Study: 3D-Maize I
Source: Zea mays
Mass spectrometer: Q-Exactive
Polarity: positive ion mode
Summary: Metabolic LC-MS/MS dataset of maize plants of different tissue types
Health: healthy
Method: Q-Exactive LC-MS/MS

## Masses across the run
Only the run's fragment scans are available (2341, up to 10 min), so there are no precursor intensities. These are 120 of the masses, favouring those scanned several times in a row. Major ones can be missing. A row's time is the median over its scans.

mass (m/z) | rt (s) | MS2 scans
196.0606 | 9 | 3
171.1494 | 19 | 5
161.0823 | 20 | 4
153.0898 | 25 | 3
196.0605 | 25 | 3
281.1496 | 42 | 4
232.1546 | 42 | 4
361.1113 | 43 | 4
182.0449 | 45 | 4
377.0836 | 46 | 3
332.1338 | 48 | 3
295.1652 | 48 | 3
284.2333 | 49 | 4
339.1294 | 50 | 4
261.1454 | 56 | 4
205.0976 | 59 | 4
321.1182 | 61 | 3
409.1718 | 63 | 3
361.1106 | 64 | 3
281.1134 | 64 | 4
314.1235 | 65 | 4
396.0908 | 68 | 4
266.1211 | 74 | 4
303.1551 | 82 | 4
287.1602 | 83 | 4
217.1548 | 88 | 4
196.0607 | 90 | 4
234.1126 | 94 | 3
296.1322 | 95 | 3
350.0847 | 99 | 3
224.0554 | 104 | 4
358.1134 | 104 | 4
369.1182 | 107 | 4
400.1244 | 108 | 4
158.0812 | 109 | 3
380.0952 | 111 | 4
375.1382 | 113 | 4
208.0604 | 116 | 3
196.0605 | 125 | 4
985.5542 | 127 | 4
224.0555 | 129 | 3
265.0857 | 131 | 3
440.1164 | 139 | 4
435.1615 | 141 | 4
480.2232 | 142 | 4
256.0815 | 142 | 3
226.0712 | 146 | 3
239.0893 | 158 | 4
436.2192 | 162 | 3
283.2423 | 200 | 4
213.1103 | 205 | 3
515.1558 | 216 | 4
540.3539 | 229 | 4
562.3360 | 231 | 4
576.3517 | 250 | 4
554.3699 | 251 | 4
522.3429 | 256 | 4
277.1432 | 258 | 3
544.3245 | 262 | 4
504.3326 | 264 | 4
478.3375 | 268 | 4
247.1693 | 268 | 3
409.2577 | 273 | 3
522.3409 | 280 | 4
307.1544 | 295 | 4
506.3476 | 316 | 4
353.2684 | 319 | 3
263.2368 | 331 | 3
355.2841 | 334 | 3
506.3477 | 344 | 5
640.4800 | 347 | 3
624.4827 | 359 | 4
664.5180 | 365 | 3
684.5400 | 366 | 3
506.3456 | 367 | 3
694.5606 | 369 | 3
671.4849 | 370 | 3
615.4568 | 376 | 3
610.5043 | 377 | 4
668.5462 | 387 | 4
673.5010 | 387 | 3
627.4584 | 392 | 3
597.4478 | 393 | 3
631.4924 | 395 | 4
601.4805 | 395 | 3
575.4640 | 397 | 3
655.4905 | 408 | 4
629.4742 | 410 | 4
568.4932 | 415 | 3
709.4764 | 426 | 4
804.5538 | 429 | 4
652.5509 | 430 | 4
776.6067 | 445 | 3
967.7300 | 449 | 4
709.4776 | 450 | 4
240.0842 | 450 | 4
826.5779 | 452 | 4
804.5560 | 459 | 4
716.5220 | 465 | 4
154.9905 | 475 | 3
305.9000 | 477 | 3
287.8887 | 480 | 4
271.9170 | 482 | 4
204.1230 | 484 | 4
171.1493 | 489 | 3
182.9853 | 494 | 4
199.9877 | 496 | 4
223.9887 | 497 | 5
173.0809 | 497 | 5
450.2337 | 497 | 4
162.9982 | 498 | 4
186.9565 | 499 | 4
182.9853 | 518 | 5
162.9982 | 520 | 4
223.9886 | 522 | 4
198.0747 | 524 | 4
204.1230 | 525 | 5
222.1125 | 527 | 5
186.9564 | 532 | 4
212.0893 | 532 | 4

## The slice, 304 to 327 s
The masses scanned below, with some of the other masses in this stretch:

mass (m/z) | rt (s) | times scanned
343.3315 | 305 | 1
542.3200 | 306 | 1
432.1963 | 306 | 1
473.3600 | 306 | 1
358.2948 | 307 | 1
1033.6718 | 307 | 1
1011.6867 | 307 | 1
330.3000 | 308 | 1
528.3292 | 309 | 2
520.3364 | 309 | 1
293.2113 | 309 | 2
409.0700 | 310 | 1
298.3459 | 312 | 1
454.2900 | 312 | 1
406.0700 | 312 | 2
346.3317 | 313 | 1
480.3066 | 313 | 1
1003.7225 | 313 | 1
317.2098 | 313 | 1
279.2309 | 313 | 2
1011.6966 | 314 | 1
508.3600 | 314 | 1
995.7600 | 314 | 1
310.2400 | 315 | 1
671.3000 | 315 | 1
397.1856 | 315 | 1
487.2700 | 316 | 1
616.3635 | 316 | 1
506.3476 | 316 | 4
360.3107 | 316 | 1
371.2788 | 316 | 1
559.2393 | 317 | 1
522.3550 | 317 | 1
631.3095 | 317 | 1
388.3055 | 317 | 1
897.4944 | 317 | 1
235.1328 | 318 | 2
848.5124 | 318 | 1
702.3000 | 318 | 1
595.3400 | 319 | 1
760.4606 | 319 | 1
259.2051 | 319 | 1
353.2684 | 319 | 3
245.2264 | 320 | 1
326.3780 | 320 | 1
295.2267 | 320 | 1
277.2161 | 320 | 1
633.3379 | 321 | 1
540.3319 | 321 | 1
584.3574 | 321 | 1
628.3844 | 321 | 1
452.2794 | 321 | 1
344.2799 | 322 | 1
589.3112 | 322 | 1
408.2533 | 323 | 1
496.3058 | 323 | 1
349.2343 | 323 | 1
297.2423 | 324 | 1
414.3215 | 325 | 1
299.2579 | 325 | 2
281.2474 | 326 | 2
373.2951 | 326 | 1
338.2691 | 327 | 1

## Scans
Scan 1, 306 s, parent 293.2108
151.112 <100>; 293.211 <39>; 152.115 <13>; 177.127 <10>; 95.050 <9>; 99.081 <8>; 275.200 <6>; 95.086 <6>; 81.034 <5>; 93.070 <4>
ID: Ion formula C18H29O3+; adduct and structure open.
Fragment ions: 81.034: C5H5O+ | 93.070: C7H9+ | 95.050: C6H7O+ loss of C12H22O2 | 95.086: C7H11+ loss of C11H18O3 | 99.081: C6H11O+ loss of C12H18O2 | 151.112: C10H15O+ loss of C8H14O2 | 177.127: C12H17O+ loss of C6H12O2 | 275.200: C18H27O2+ loss of H2O | 293.211: C18H29O3+ (precursor)

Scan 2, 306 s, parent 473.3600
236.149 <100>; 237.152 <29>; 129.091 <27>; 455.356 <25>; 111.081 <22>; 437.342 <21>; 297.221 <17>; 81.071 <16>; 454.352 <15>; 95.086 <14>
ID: Fragments with one fitting formula: 129.091 C7H13O2+, 111.081 C7H11O+, 95.086 C7H11+, 81.071 C6H9+. Formula: undetermined. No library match.

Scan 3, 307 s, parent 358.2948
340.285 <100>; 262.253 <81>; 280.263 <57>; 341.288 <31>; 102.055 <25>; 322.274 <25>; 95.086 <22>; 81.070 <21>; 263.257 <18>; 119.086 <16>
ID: Ion formula C20H40NO4+; adduct and structure open.
Fragment ions: 81.070: C6H9+ | 95.086: C7H11+ | 102.055: C4H8NO2+ | 119.086: C9H11+ | 262.253: C18H32N+ | 280.263: C18H34NO+ loss of C2H6O3 | 322.274: C20H36NO2+ loss of 2 H2O | 340.285: C20H38NO3+ loss of H2O

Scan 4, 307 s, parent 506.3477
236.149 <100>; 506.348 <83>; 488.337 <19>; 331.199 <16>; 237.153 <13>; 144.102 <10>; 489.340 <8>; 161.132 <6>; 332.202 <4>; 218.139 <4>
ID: Level 3: LDGTS 19:5 | C29H47NO6 | [M+H]+. The chain is known only by its carbons and double bonds.
Fragment ions: 144.102: C7H14NO2+ | 161.132: C12H17+ | 236.149: C10H22NO5+ | 488.337: C29H46NO5+ loss of H2O | 506.348: C29H48NO6+ (precursor)

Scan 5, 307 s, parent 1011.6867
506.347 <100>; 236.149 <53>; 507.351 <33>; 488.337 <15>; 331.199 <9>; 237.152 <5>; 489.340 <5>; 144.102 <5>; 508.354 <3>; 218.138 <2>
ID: Ion formula C58H95N2O12+; adduct and structure open.
Fragment ions: 144.102: C7H14NO2+ | 236.149: C10H22NO5+ | 488.337: C29H46NO5+ | 506.347: C29H48NO6+

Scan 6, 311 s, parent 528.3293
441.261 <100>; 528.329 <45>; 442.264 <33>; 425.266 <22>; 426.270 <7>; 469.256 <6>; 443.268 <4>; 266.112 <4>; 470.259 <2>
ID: Probably LDGTS 19:5, C29H47NO6, as [M+Na]+. This ion alone may not settle the call.
Fragment ions: 425.266: C25H38NaO4+ loss of C4H9NO2 | 441.261: C25H38NaO5+ loss of C4H9NO | 469.256: C26H38NaO6+ loss of C3H9N | 528.329: C29H47NNaO6+ (precursor)

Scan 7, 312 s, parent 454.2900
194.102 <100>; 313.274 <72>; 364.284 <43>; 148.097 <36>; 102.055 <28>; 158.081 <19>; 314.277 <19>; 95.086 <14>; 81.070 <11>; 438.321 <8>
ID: Fragments with one fitting formula: 158.081 C7H12NO3+, 148.097 C6H14NO3+, 102.055 C4H8NO2+, 95.086 C7H11+, 81.070 C6H9+. Formula: undetermined. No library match.

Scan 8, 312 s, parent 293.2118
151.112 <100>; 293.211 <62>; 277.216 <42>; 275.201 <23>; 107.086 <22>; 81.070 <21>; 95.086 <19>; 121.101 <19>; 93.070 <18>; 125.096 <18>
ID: Ion formula C18H29O3+; adduct and structure open.
Fragment ions: 81.070: C6H9+ | 93.070: C7H9+ | 95.086: C7H11+ loss of C11H18O3 | 107.086: C8H11+ loss of C10H18O3 | 125.096: C8H13O+ loss of C10H16O2 | 151.112: C10H15O+ loss of C8H14O2 | 275.201: C18H27O2+ loss of H2O | 293.211: C18H29O3+ (precursor)

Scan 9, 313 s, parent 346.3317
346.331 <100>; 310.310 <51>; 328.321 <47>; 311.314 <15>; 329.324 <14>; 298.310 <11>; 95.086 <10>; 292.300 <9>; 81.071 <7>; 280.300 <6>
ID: Ion C20H44NO3+, likely [M+H]+ of C20H43NO3; structure open.
Fragment ions: 81.071: C6H9+ | 95.086: C7H11+ | 280.300: C19H38N+ | 292.300: C20H38N+ loss of 3 H2O | 298.310: C19H40NO+ loss of CH4O2 | 310.310: C20H40NO+ loss of 2 H2O | 328.321: C20H42NO2+ loss of H2O | 346.331: C20H44NO3+ (precursor)

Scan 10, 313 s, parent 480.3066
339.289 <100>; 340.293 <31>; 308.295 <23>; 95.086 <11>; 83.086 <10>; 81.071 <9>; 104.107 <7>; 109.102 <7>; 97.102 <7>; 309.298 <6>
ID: Lipid: LPE 18:1 (C23H46NO7P, [M+H]+).
Fragment ions: 81.071: C6H9+ | 83.086: C6H11+ | 95.086: C7H11+ | 97.102: C7H13+ | 109.102: C8H13+ | 308.295: C20H38NO+ loss of C3H9O6P | 339.289: C21H39O3+ loss of C2H8NO4P

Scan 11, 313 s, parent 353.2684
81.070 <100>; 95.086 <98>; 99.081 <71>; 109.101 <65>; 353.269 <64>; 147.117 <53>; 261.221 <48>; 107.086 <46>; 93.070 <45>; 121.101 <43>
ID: Ion formula C21H37O4+; adduct and structure open.
Fragment ions: 81.070: C6H9+ | 93.070: C7H9+ | 95.086: C7H11+ | 99.081: C6H11O+ | 107.086: C8H11+ | 109.101: C8H13+ | 147.117: C11H15+ | 261.221: C18H29O+ loss of C3H8O3 | 353.269: C21H37O4+ (precursor)

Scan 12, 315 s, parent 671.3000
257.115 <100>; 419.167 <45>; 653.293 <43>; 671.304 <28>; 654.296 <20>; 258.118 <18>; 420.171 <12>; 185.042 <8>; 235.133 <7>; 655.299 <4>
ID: Ion C34H48NaO12+, likely [M+Na]+ of C34H48O12; structure open.
Fragment ions: 185.042: C6H10NaO5+ | 235.133: C14H19O3+ | 257.115: C14H18NaO3+ | 419.167: C20H28NaO8+ | 653.293: C34H46NaO11+ loss of H2O | 671.304: C34H48NaO12+ (precursor)
Structure candidates for C34H48O12 [M+Na]+, most likely first: CCCCCCCc1cc(OC(=O)c2c(CCCCCCC)cc(O)cc2OC2OC(C(O)CO)C(O)C2O)cc(O)c1C(=O)O 0.22 | TPI A, CCCCCCCc1cc(OC(=O)c2c(CCCCCCC)cc(O)cc2OC2OC(CO)C(O)C(O)C2O)cc(O)c1C(=O)O 0.16 | Arenicolin B, CCCCCCCc1cc(OC(=O)c2c(CCCCCCC)cc(O)c(C3OC(CO)C(O)C(O)C3O)c2O)cc(O)c1C(=O)O 0.04 | CCCCCCCc1cc(O)cc(O)c1C(=O)Oc1cc(CCCCCCC)c(C(=O)O)c(OC2OC(C(O)CO)C(O)C2O)c1 0.03 | not listed 0.55

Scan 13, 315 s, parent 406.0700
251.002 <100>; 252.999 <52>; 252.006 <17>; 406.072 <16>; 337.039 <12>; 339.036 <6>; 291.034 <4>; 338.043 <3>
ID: Likely Difenoconazole, CC1COC(Cn2cncn2)(c2ccc(Oc3ccc(Cl)cc3)cc2Cl)O1 (C19H17Cl2N3O3, [M+H]+).
Fragment ions: 251.002: C13H9Cl2O+ loss of C6H9N3O2 | 337.039: C17H15Cl2O3+ loss of C2H3N3 | 406.072: C19H18Cl2N3O3+ (precursor)
Structure candidates for C19H17Cl2N3O3 [M+H]+, most likely first: Difenoconazole, CC1COC(Cn2cncn2)(c2ccc(Oc3ccc(Cl)cc3)cc2Cl)O1 0.90 | not listed 0.10

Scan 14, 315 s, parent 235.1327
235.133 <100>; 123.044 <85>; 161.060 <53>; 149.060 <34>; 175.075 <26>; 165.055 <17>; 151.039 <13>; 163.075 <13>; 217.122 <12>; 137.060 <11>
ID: Ion formula C14H19O3+; adduct and structure open.
Fragment ions: 123.044: C7H7O2+ loss of C7H12O | 137.060: C8H9O2+ loss of C6H10O | 149.060: C9H9O2+ loss of C5H10O | 151.039: C8H7O3+ loss of C6H12 | 161.060: C10H9O2+ loss of C4H10O | 163.075: C10H11O2+ loss of C4H8O | 165.055: C9H9O3+ loss of C5H10 | 175.075: C11H11O2+ loss of C3H8O | 217.122: C14H17O2+ loss of H2O | 235.133: C14H19O3+ (precursor)

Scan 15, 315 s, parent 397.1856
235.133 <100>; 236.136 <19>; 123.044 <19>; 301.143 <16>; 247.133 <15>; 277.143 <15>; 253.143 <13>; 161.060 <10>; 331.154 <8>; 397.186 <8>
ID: Ion formula C20H29O8+; adduct and structure open.
Fragment ions: 123.044: C7H7O2+ | 161.060: C10H9O2+ | 235.133: C14H19O3+ loss of C6H10O5 | 247.133: C15H19O3+ loss of C5H10O5 | 253.143: C14H21O4+ loss of C6H8O4 | 277.143: C16H21O4+ loss of C4H8O4 | 301.143: C18H21O4+ | 331.154: C19H23O5+ | 397.186: C20H29O8+ (precursor)

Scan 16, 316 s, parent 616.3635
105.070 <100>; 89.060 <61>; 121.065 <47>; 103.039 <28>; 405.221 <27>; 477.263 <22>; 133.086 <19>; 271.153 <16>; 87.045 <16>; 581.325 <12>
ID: Fragments with one fitting formula: 133.086 C6H13O3+, 121.065 C8H9O+, 105.070 C8H9+, 103.039 C4H7O3+, 89.060 C4H9O2+, 87.045 C4H7O2+. Commonly read as 133.086 (polyethylene glycol unit), 89.060 (polyethylene glycol unit), though other structures fit. Formula: undetermined. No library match.

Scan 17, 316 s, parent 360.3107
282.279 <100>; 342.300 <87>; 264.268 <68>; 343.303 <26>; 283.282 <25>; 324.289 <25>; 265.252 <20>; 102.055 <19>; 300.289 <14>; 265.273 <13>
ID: C20H41NO4, [M+H]+: Cer 20:0;O3 or an isomer (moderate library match).
Fragment ions: 102.055: C4H8NO2+ | 264.268: C18H34N+ | 282.279: C18H36NO+ loss of C2H6O3 | 300.289: C18H38NO2+ loss of C2H4O2 | 324.289: C20H38NO2+ loss of 2 H2O | 342.300: C20H40NO3+ loss of H2O

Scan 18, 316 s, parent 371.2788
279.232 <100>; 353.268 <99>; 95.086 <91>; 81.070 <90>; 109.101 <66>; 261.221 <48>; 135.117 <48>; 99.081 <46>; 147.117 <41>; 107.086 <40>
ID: Tentatively the lipid MG 18:2;O (C21H38O5, [M+H]+).
Fragment ions: 81.070: C6H9+ | 95.086: C7H11+ | 99.081: C6H11O+ | 107.086: C8H11+ | 109.101: C8H13+ | 135.117: C10H15+ | 147.117: C11H15+ | 261.221: C18H29O+ | 279.232: C18H31O2+ loss of C3H8O3 | 353.268: C21H37O4+ loss of H2O

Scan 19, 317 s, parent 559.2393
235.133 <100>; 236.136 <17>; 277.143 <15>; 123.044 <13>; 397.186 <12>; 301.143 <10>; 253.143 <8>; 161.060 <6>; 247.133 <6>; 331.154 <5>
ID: Ion formula C26H39O13+; adduct and structure open.
Fragment ions: 123.044: C7H7O2+ | 161.060: C10H9O2+ | 235.133: C14H19O3+ | 247.133: C15H19O3+ | 253.143: C14H21O4+ | 277.143: C16H21O4+ | 301.143: C18H21O4+ | 331.154: C19H23O5+ | 397.186: C20H29O8+ loss of C6H10O5

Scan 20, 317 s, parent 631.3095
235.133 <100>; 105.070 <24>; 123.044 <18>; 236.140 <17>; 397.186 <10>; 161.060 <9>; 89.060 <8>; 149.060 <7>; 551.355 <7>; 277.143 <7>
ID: Fragments with one fitting formula: 123.044 C7H7O2+, 105.070 C8H9+, 89.060 C4H9O2+. Formula: undetermined. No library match.

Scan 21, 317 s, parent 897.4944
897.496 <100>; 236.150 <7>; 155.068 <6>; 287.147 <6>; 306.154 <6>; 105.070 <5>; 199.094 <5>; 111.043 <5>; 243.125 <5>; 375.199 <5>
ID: Ion C48H74NaO14+, likely [M+Na]+ of C48H74O14; structure open. This ion alone may not settle the call.
Fragment ions: 105.070: C8H9+ | 111.043: C6H7O2+ | 155.068: C6H12NaO3+ | 199.094: C8H16NaO4+ | 287.147: C12H24NaO6+ | 375.199: C16H32NaO8+ | 897.496: C48H74NaO14+ (precursor)

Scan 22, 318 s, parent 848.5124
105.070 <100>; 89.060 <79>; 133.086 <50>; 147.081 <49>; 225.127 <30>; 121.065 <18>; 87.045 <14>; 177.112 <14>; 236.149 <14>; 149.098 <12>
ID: Ion C46H74NO13+, likely [M+NH4]+ of C46H70O13; structure open.
Fragment ions: 87.045: C4H7O2+ | 105.070: C8H9+ | 121.065: C8H9O+ | 147.081: C10H11O+ | 225.127: C16H17O+ | 236.149: C10H22NO5+
Structure candidates for C46H70O13 [M+NH4]+, most likely first: CC(OCCOCCOCCOCCOCCOCCOCCOCCOCCOCCOCCOCCOc1ccc(C(C)c2ccccc2)cc1)c1ccccc1 (in silico) 0.11 | not listed 0.89

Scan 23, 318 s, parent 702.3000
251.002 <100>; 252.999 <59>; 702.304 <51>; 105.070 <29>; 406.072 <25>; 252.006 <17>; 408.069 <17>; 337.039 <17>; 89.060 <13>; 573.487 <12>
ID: Fragments with one fitting formula: 105.070 C8H9+, 89.060 C4H9O2+. Formula: undetermined. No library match.

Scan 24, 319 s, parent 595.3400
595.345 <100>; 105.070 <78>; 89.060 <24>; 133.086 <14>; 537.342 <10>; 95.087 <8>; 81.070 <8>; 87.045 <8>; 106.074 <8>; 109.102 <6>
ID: Fragments with one fitting formula: 133.086 C6H13O3+, 109.102 C8H13+, 105.070 C8H9+, 89.060 C4H9O2+, 87.045 C4H7O2+, 81.070 C6H9+. Commonly read as 133.086 (polyethylene glycol unit), 89.060 (polyethylene glycol unit), though other structures fit. Formula: undetermined. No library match.

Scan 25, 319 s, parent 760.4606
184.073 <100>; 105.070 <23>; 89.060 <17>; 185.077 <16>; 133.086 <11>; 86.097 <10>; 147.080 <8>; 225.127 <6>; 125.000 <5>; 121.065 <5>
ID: Fragments with one fitting formula: 133.086 C6H13O3+, 105.070 C8H9+, 89.060 C4H9O2+, 86.097 C5H12N+. Commonly read as 89.060 (polyethylene glycol unit), though other structures fit. Formula: undetermined. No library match.

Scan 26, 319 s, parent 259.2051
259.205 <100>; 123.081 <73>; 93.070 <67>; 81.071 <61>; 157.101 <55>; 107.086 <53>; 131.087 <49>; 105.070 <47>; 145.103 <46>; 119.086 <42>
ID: Ion formula C18H27O+; adduct and structure open.
Fragment ions: 81.071: C6H9+ loss of C12H18O | 93.070: C7H9+ loss of C11H18O | 105.070: C8H9+ loss of C10H18O | 107.086: C8H11+ loss of C10H16O | 119.086: C9H11+ loss of C9H16O | 123.081: C8H11O+ loss of C10H16 | 157.101: C12H13+ loss of C6H14O | 259.205: C18H27O+ (precursor)

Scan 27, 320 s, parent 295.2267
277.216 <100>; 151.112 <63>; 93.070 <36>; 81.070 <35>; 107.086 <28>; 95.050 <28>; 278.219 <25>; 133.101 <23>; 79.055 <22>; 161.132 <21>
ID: Ion formula C18H31O3+; adduct and structure open.
Fragment ions: 79.055: C6H7+ | 81.070: C6H9+ | 93.070: C7H9+ | 95.050: C6H7O+ | 107.086: C8H11+ loss of C10H20O3 | 133.101: C10H13+ loss of C8H18O3 | 151.112: C10H15O+ loss of C8H16O2 | 161.132: C12H17+ loss of C6H14O3 | 277.216: C18H29O2+ loss of H2O

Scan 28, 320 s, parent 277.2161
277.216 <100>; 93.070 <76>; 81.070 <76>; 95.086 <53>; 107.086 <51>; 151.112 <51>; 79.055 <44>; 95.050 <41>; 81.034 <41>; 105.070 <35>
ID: Ion formula C18H29O2+; adduct and structure open.
Fragment ions: 79.055: C6H7+ loss of C12H22O2 | 81.034: C5H5O+ loss of C13H24O | 81.070: C6H9+ loss of C12H20O2 | 93.070: C7H9+ loss of C11H20O2 | 95.050: C6H7O+ loss of C12H22O | 95.086: C7H11+ loss of C11H18O2 | 105.070: C8H9+ loss of C10H20O2 | 107.086: C8H11+ loss of C10H18O2 | 151.112: C10H15O+ loss of C8H14O | 277.216: C18H29O2+ (precursor)

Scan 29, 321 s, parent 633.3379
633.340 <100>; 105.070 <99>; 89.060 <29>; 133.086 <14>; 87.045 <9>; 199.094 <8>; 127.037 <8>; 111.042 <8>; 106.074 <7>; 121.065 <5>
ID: Best ion formula, uncertain: C36H50NaO8+. This ion alone may not settle the call.
Fragment ions: 87.045: C4H7O2+ | 105.070: C8H9+ | 111.042: C4H8NaO2+ | 121.065: C8H9O+ | 127.037: C4H8NaO3+ | 199.094: C8H16NaO4+ | 633.340: C36H50NaO8+ (precursor)

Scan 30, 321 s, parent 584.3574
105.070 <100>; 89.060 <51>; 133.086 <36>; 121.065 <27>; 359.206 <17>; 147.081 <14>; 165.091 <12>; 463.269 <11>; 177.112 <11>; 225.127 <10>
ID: Tentative formulas, best first: C34H50NO7+, score 0.76. If C34H50NO7+: assigned product ions: 463.269 C26H39O7+, 359.206 C18H31O7+, 225.127 C16H17O+, 165.091 C10H13O2+, 147.081 C10H11O+, 121.065 C8H9O+, 105.070 C8H9+. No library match.

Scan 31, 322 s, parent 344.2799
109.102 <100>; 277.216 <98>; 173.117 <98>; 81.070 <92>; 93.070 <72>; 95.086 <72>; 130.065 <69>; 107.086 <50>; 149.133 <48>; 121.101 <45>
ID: Ion formula C19H38NO4+; adduct and structure open. Likely class: Fatty Acyls.
Fragment ions: 81.070: C6H9+ | 93.070: C7H9+ | 95.086: C7H11+ | 107.086: C8H11+ | 109.102: C8H13+ | 149.133: C11H17+ | 173.117: C9H17O3+ loss of C10H21NO | 277.216: C18H29O2+

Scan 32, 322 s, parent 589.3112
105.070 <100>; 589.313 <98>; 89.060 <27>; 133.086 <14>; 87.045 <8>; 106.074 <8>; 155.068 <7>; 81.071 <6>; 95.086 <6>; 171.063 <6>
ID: Fragments with one fitting formula: 133.086 C6H13O3+, 105.070 C8H9+, 95.086 C7H11+, 89.060 C4H9O2+, 87.045 C4H7O2+, 81.071 C6H9+. Commonly read as 89.060 (polyethylene glycol unit), though other structures fit. Formula: undetermined. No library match.

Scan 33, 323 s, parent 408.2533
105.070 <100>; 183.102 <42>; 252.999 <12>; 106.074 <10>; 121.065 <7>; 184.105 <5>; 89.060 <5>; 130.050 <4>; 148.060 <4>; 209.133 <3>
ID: Best ion formula, uncertain: C26H34NO3+.
Fragment ions: 105.070: C8H9+ | 121.065: C8H9O+ | 183.102: C10H15O3+

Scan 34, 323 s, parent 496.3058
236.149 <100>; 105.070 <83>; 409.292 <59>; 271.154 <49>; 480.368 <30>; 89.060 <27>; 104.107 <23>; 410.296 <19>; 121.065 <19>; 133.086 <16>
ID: Fragments with one fitting formula: 133.086 C6H13O3+, 121.065 C8H9O+, 105.070 C8H9+, 104.107 C5H14NO+, 89.060 C4H9O2+. Commonly read as 133.086 (polyethylene glycol unit), 104.107 (choline), 89.060 (polyethylene glycol unit), though other structures fit. Formula: undetermined. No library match.

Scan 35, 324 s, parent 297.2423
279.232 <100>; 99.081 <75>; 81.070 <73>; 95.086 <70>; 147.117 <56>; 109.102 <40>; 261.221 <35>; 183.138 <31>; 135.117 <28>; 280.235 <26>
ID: Ion formula C18H33O3+; adduct and structure open.
Fragment ions: 81.070: C6H9+ | 95.086: C7H11+ | 99.081: C6H11O+ loss of C12H22O2 | 109.102: C8H13+ loss of C10H20O3 | 135.117: C10H15+ loss of C8H18O3 | 147.117: C11H15+ | 183.138: C11H19O2+ loss of C7H14O | 261.221: C18H29O+ loss of 2 H2O | 279.232: C18H31O2+ loss of H2O

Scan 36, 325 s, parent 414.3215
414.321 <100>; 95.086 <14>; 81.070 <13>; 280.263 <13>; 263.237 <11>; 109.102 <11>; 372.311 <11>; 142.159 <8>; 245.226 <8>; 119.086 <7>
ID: Ion C23H44NO5+, likely [M+H]+ of C23H43NO5; structure open.
Fragment ions: 81.070: C6H9+ | 95.086: C7H11+ | 109.102: C8H13+ | 119.086: C9H11+ | 142.159: C9H20N+ | 263.237: C18H31O+ loss of C5H13NO4 | 280.263: C18H34NO+ loss of C5H10O4 | 372.311: C21H42NO4+ loss of C2H2O | 414.321: C23H44NO5+ (precursor)

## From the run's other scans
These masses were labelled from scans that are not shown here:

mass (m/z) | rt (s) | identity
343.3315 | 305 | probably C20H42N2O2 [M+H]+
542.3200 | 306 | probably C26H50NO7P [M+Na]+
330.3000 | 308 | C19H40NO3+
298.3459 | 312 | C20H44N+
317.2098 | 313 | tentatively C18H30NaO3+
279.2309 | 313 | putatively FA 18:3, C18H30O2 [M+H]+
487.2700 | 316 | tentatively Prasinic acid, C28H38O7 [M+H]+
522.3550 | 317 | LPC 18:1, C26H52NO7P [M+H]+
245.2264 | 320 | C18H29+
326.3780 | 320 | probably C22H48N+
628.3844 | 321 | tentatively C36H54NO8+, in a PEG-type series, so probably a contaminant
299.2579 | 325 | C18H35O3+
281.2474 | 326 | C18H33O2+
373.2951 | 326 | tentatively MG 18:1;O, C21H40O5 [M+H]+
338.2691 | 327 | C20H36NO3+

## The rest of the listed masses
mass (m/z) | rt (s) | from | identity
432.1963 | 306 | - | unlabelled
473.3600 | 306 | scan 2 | unlabelled
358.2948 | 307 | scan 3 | C20H40NO4+
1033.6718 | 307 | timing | probably [2M+Na]+ of the molecule that gives 528.3292 (likely LDGTS 19:5)
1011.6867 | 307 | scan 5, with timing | probably [2M+H]+ of the molecule that gives 528.3292 (likely LDGTS 19:5)
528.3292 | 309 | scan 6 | likely LDGTS 19:5, C29H47NO6 [M+Na]+
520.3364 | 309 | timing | probably [M+H]+ of the molecule that gives 542.3200 (C26H50NO7P)
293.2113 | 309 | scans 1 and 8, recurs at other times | C18H29O3+ (perhaps background, or a peak's tail)
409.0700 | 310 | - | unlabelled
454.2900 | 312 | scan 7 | unlabelled
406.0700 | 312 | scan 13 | likely Difenoconazole, C19H17Cl2N3O3 [M+H]+
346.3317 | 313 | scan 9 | probably C20H43NO3 [M+H]+
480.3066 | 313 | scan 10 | LPE 18:1, C23H46NO7P [M+H]+
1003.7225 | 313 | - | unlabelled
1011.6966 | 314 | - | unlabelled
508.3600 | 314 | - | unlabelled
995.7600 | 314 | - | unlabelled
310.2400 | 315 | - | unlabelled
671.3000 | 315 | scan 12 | probably C34H48O12 [M+Na]+
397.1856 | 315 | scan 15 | C20H29O8+
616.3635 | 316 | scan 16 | unlabelled
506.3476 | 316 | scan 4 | LDGTS 19:5, C29H47NO6 [M+H]+
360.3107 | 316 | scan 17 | tentatively Cer 20:0;O3 or an isomer, C20H41NO4 [M+H]+
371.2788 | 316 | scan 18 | tentatively MG 18:2;O, C21H38O5 [M+H]+
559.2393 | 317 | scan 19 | C26H39O13+
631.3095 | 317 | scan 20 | unlabelled
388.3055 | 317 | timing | probably [M+NH4]+ of the molecule that gives 371.2788 (tentatively MG 18:2;O)
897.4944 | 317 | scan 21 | probably C48H74O14 [M+Na]+
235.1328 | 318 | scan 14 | C14H19O3+
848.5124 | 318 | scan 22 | probably C46H70O13 [M+NH4]+
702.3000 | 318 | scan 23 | unlabelled
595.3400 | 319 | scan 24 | unlabelled
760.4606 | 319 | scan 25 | unlabelled
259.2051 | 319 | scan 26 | C18H27O+
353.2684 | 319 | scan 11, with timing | probably [M+H-H2O]+ of the molecule that gives 371.2788 (tentatively MG 18:2;O)
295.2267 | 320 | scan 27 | C18H31O3+
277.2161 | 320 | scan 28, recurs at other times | C18H29O2+ (perhaps background, or a peak's tail)
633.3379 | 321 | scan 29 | tentatively C36H50NaO8+
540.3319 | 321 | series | probably an ethoxylated polymer, in a series 44.026 Da apart in neutral mass
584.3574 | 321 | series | probably an ethoxylated polymer, in a series 44.026 Da apart in neutral mass
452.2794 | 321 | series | probably an ethoxylated polymer, in a series 44.026 Da apart in neutral mass
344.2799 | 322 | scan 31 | C19H38NO4+
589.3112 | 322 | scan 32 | unlabelled
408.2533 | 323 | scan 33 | tentatively C26H34NO3+, in a PEG-type series, so probably a contaminant
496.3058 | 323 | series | probably an ethoxylated polymer, in a series 44.026 Da apart in neutral mass
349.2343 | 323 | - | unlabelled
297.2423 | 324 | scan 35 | C18H33O3+
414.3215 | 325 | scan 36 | probably C23H43NO5 [M+H]+

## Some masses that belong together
- At 306 s, 2 masses probably come from one molecule, C26H50NO7P: 542.3200 [M+Na]+ and 520.3364 [M+H]+.
- At 309 s, 3 masses probably come from one molecule, likely LDGTS 19:5 (C29H47NO6): 528.3292 [M+Na]+, 1011.6867 [2M+H]+ and 1033.6718 [2M+Na]+.
- At 316 s, 3 masses probably come from one molecule, tentatively MG 18:2;O (C21H38O5): 371.2788 [M+H]+, 388.3055 [M+NH4]+ and 353.2684 [M+H-H2O]+.